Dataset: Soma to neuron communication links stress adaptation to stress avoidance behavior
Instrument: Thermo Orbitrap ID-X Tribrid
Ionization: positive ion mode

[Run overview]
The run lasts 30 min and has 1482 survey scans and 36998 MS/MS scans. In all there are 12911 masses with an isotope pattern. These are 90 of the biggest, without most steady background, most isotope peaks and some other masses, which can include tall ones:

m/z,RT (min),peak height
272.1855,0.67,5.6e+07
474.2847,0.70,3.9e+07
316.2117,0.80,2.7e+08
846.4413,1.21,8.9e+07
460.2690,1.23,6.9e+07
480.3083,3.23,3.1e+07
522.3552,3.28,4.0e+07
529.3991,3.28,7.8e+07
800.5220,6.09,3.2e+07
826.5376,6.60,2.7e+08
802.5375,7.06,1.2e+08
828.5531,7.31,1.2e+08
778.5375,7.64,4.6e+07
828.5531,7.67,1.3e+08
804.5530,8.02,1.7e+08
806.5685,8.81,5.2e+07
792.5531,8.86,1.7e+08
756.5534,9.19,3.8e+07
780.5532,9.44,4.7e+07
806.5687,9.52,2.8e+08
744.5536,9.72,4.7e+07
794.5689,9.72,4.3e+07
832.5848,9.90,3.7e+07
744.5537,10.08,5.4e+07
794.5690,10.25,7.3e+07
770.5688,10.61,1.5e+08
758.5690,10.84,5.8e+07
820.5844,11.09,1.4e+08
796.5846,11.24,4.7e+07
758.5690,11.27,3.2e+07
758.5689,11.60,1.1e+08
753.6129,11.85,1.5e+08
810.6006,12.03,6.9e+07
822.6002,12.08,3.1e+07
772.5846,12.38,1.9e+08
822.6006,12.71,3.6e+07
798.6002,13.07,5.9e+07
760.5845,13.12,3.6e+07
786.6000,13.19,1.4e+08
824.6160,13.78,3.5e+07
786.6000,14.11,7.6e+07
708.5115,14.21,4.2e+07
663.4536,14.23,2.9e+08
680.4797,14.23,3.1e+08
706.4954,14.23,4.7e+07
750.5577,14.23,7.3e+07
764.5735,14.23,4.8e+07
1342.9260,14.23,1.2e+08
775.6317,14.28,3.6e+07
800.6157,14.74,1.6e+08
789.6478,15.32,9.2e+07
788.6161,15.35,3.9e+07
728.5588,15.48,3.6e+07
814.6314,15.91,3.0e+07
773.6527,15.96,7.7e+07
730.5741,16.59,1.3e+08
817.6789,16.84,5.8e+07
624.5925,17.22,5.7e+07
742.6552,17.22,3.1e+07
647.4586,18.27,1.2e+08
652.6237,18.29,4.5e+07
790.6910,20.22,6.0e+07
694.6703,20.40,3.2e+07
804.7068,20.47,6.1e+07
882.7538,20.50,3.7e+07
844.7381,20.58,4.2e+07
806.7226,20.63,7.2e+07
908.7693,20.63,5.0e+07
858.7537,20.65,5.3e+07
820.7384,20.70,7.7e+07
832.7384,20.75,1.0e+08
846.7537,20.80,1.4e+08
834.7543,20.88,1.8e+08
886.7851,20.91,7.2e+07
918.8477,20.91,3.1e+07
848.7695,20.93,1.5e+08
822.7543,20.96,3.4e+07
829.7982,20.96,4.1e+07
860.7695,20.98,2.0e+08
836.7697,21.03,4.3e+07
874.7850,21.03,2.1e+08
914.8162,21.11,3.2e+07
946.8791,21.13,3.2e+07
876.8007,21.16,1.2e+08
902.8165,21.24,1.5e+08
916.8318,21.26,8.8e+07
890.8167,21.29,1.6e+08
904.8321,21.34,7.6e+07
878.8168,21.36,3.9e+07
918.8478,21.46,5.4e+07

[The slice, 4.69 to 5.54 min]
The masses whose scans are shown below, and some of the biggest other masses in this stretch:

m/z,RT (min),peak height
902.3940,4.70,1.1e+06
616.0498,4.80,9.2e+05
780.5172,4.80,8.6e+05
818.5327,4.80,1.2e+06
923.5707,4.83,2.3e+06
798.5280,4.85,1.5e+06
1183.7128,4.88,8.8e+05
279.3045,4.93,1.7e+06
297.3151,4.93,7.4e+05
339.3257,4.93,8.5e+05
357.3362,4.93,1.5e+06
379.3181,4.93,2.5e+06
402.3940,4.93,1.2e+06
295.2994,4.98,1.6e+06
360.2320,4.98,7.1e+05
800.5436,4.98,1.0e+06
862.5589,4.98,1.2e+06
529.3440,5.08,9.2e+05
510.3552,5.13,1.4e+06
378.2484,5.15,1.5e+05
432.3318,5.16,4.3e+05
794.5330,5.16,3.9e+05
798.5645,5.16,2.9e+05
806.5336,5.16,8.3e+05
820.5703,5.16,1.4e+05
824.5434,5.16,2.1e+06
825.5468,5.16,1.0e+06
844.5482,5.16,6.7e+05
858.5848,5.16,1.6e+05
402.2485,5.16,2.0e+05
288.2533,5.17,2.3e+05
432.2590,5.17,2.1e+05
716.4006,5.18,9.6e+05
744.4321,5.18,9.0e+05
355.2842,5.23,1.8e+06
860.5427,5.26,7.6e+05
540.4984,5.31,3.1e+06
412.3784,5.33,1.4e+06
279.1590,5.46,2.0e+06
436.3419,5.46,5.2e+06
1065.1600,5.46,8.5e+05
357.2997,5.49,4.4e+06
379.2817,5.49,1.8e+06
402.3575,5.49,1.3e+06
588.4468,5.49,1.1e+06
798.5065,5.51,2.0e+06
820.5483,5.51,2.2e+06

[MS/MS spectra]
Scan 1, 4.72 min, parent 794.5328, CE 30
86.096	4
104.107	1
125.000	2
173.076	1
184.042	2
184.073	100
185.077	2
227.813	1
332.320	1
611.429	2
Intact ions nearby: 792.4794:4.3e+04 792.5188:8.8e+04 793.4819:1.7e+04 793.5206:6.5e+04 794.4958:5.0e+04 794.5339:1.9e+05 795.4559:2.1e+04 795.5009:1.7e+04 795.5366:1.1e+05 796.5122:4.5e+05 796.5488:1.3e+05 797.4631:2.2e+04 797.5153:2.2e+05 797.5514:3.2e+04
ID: Probably PC 36:6;O, C44H76NO9P, as [M+H]+.
Peak assignments: 184.073 C5H15NO4P+

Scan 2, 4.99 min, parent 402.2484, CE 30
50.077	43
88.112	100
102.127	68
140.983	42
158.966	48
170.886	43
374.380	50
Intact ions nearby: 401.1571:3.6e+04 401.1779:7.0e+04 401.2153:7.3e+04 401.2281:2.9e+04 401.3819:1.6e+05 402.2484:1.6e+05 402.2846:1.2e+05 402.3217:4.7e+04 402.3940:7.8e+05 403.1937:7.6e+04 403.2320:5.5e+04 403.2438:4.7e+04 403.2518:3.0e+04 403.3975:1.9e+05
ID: Ion formula probably C20H36NO7+. Another ion of the same compound would help confirm this. Some main peaks are unassigned, so the spectrum may be mixed. The spectrum may be mixed.

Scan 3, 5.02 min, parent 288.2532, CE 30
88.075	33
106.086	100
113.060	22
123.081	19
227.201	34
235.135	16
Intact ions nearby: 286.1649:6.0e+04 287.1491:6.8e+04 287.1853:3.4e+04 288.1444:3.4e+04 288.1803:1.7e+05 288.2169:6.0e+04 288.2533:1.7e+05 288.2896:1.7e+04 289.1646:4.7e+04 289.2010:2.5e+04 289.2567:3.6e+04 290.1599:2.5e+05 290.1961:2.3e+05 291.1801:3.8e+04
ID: [M+H]+ of C16H33NO3: Lauryl diethanolamide, CCCCCCCCCCCC(=O)N(CCO)CCO, or an isomer much like it. Class: Fatty Acyls.
Peak assignments: 88.075 C4H10NO+ | 106.086 C4H12NO2+ (loss of C12H22O) | 113.060 C6H9O2+ | 123.081 C8H11O+ | 227.201 C14H27O2+ (loss of C2H7NO)
Chance of each structure for C16H33NO3 [M+H]+: Lauryl diethanolamide, CCCCCCCCCCCC(=O)N(CCO)CCO 15% | other 85%

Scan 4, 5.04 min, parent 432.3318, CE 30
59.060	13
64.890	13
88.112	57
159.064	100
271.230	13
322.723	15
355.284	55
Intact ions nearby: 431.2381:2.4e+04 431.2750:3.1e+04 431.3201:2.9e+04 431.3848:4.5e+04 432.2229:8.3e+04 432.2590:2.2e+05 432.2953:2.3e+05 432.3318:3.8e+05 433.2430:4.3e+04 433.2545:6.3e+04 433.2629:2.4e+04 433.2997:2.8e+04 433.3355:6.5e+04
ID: The ion is C23H46NO6+.
Peak assignments: 159.064 C7H11O4+ | 355.284 C21H39O4+ (loss of C2H7NO2)

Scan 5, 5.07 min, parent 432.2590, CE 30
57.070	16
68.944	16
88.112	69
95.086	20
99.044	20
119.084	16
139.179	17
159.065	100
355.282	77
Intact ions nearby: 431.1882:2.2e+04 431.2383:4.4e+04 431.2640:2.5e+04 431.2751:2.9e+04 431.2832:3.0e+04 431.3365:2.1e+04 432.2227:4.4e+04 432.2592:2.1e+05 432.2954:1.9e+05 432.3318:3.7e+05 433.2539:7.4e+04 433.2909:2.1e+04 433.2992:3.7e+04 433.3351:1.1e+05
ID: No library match. No confident formula. By mass alone: 159.065 C7H11O4+, 99.044 C5H7O2+, 88.112 C5H14N+, 57.070 C4H9+. The spectrum may be mixed.

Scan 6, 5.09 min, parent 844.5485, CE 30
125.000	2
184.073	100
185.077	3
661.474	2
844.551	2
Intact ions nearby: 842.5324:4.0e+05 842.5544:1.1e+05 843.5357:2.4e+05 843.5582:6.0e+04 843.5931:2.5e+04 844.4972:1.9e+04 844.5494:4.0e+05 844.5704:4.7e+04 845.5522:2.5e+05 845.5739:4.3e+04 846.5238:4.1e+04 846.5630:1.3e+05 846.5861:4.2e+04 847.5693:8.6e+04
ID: A weak lead: PC 40:9;O, C48H78NO9P, [M+H]+. This scan alone may not settle the call.
Peak assignments: 184.073 C5H15NO4P+ | 844.551 precursor

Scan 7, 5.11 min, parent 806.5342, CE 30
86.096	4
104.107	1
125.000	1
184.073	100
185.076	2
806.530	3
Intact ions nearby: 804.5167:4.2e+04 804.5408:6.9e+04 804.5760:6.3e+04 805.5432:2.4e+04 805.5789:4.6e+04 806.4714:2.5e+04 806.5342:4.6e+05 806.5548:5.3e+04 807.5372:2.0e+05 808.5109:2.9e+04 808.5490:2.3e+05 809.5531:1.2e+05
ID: Ion formula probably C45H77NO9P+.
Peak assignments: 86.096 C5H12N+ | 184.073 C5H15NO4P+ | 806.530 precursor

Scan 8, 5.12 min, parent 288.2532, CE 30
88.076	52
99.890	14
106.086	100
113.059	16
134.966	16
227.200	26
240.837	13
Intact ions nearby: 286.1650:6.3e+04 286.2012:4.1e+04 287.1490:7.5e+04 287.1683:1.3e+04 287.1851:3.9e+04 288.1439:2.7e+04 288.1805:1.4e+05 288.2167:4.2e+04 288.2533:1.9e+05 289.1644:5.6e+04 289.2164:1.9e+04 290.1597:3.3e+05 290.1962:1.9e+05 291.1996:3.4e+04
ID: [M+H]+ of C16H33NO3: Lauryl diethanolamide, CCCCCCCCCCCC(=O)N(CCO)CCO, or an isomer much like it. Class: Fatty Acyls.
Peak assignments: 88.076 C4H10NO+ | 106.086 C4H12NO2+ (loss of C12H22O) | 113.059 C6H9O2+ | 227.200 C14H27O2+ (loss of C2H7NO)
Chance of each structure for C16H33NO3 [M+H]+: Lauryl diethanolamide, CCCCCCCCCCCC(=O)N(CCO)CCO 15% | other 85%

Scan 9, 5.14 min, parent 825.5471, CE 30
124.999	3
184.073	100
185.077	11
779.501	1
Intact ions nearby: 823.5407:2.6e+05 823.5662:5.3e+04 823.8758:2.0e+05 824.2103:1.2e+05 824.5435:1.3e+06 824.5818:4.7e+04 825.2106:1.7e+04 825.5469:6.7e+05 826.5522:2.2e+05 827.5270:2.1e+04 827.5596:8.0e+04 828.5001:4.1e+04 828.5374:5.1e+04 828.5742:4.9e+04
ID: The ion is C45H79NO10P+. What was isolated is the M+1 isotope of that ion.

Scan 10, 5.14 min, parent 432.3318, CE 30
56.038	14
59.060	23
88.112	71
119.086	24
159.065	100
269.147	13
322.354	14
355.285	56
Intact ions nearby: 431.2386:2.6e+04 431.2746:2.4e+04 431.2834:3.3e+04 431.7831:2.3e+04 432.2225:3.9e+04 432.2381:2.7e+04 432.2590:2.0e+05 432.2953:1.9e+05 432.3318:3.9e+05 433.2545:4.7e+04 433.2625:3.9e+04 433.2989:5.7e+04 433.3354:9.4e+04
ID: The ion is C23H46NO6+.
Peak assignments: 119.086 C9H11+ | 159.065 C7H11O4+

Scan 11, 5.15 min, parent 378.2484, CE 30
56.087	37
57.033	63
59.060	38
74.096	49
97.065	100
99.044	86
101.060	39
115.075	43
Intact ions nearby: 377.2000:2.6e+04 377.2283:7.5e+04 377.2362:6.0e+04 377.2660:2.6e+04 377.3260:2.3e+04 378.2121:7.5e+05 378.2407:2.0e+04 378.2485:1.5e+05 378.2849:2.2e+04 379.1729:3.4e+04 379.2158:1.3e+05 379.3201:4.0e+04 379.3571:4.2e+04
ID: The ion is C18H36NO7+.
Peak assignments: 57.033 C3H5O+ | 97.065 C6H9O+ | 99.044 C5H7O2+ | 101.060 C5H9O2+ | 115.075 C6H11O2+

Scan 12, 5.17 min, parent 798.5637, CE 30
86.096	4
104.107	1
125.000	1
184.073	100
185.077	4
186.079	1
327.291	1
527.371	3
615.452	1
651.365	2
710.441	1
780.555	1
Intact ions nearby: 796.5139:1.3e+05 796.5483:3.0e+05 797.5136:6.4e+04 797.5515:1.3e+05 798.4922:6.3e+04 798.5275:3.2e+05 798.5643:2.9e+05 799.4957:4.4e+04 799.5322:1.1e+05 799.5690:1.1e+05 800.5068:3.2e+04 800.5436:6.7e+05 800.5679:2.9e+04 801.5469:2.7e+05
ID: [M+H]+ of PC 36:4;O, C44H80NO9P.
Peak assignments: 86.096 C5H12N+ | 184.073 C5H15NO4P+

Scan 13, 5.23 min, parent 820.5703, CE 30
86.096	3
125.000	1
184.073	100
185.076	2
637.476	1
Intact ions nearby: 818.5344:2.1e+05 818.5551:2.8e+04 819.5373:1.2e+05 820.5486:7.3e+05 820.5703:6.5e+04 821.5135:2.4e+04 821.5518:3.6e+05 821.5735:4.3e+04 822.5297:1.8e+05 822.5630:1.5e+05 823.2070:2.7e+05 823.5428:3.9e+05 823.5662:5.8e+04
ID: Ion formula probably C43H83NO11P+. Class: Glycerophospholipids. The spectrum may be mixed.
Peak assignments: 184.073 C5H15NO4P+

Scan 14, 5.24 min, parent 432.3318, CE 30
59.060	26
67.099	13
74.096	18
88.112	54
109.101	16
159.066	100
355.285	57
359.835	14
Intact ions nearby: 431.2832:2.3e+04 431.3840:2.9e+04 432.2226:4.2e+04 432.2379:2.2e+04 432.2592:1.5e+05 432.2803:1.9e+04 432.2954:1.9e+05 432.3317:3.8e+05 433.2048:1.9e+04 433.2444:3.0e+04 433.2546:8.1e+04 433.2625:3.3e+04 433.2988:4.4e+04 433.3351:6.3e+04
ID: The ion is C23H46NO6+.
Peak assignments: 109.101 C8H13+ | 159.066 C7H11O4+

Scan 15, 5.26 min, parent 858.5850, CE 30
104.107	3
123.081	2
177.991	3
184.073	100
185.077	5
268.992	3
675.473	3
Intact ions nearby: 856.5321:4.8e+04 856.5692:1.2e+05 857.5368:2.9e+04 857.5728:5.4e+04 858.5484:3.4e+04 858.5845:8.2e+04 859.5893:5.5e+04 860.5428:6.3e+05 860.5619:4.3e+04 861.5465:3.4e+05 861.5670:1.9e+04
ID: C46H85NO11P+; most likely C46H84NO11P as [M+H]+. No structure assigned. Class: Glycerophospholipids. This scan alone may not settle the call.
Peak assignments: 184.073 C5H15NO4P+

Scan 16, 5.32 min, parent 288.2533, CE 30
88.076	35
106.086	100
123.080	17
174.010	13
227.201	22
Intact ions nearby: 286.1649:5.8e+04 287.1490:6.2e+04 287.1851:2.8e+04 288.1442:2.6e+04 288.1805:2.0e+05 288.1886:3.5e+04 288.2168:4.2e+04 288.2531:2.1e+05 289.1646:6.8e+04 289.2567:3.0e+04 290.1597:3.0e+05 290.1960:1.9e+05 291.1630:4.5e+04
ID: [M+H]+ of C16H33NO3: Lauryl diethanolamide, CCCCCCCCCCCC(=O)N(CCO)CCO, or an isomer much like it. Class: Fatty Acyls.
Peak assignments: 88.076 C4H10NO+ | 106.086 C4H12NO2+ (loss of C12H22O) | 123.080 C8H11O+
Chance of each structure for C16H33NO3 [M+H]+: Lauryl diethanolamide, CCCCCCCCCCCC(=O)N(CCO)CCO 16% | other 84%

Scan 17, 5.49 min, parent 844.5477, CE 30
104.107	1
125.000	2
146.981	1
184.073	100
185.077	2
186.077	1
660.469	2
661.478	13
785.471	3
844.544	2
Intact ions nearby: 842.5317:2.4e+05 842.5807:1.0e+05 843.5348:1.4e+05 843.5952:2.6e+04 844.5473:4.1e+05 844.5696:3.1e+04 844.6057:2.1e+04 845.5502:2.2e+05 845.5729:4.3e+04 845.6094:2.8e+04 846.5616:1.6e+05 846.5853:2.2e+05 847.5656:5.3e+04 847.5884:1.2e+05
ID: Ion formula probably C46H80NNaO9P+. Another ion of the same compound would help confirm this.

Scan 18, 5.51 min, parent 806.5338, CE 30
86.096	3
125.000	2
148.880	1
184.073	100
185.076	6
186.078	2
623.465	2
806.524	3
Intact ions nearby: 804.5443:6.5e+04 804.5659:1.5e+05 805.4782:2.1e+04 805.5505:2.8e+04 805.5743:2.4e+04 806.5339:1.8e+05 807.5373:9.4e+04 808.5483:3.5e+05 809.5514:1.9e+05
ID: Ion formula probably C45H77NO9P+.
Peak assignments: 184.073 C5H15NO4P+ | 806.524 precursor

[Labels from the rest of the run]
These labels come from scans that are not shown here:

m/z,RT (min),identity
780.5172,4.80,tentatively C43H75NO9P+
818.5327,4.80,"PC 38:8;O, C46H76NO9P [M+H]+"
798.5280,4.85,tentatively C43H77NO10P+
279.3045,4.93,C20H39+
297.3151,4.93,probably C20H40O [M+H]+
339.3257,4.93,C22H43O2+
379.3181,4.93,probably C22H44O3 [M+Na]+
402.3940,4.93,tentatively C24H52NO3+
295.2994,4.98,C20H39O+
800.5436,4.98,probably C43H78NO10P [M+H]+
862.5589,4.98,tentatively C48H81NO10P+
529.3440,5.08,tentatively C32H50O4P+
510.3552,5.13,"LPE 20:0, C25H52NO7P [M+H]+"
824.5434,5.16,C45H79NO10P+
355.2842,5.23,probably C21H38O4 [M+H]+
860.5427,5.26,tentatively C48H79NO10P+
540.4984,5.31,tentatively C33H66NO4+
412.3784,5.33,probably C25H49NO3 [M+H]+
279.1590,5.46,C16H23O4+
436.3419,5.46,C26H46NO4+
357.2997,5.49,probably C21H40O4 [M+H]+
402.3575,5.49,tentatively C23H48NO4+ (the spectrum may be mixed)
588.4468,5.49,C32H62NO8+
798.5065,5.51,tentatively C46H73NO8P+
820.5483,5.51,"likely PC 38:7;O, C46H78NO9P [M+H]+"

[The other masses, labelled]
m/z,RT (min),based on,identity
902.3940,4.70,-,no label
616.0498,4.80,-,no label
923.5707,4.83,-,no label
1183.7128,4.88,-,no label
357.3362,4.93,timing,probably [M+H]+ of the molecule that gives 379.3181 (C22H44O3)
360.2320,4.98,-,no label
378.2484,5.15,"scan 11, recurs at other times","C18H36NO7+ (perhaps background, or a peak's tail)"
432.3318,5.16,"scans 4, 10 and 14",C23H46NO6+
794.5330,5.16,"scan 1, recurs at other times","likely PC 36:6;O, C44H76NO9P [M+H]+ (perhaps background, or a peak's tail)"
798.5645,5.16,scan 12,"PC 36:4;O, C44H80NO9P [M+H]+"
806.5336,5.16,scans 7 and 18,tentatively C45H77NO9P+
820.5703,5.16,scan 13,tentatively C43H83NO11P+ (the spectrum may be mixed)
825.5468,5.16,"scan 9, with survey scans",probably an isotope peak of 824.5434
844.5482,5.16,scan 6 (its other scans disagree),"tentatively PC 40:9;O, C48H78NO9P [M+H]+"
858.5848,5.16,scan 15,probably C46H84NO11P [M+H]+
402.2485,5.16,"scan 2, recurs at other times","tentatively C20H36NO7+ (the spectrum may be mixed) (perhaps background, or a peak's tail)"
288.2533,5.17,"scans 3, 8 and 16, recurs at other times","Lauryl diethanolamide or an isomer, C16H33NO3 [M+H]+, usually a lab contaminant (perhaps background, or a peak's tail)"
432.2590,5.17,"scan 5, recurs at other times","no label (perhaps background, or a peak's tail)"
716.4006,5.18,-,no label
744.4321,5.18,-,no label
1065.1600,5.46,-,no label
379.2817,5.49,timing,probably [M+Na]+ of the molecule that gives 357.2997 (C21H40O4)

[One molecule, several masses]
- At 4.93 min, 2 masses probably come from one molecule, C22H44O3: 379.3181 [M+Na]+ and 357.3362 [M+H]+.
- At 5.49 min, 2 masses probably come from one molecule, C21H40O4: 357.2997 [M+H]+ and 379.2817 [M+Na]+.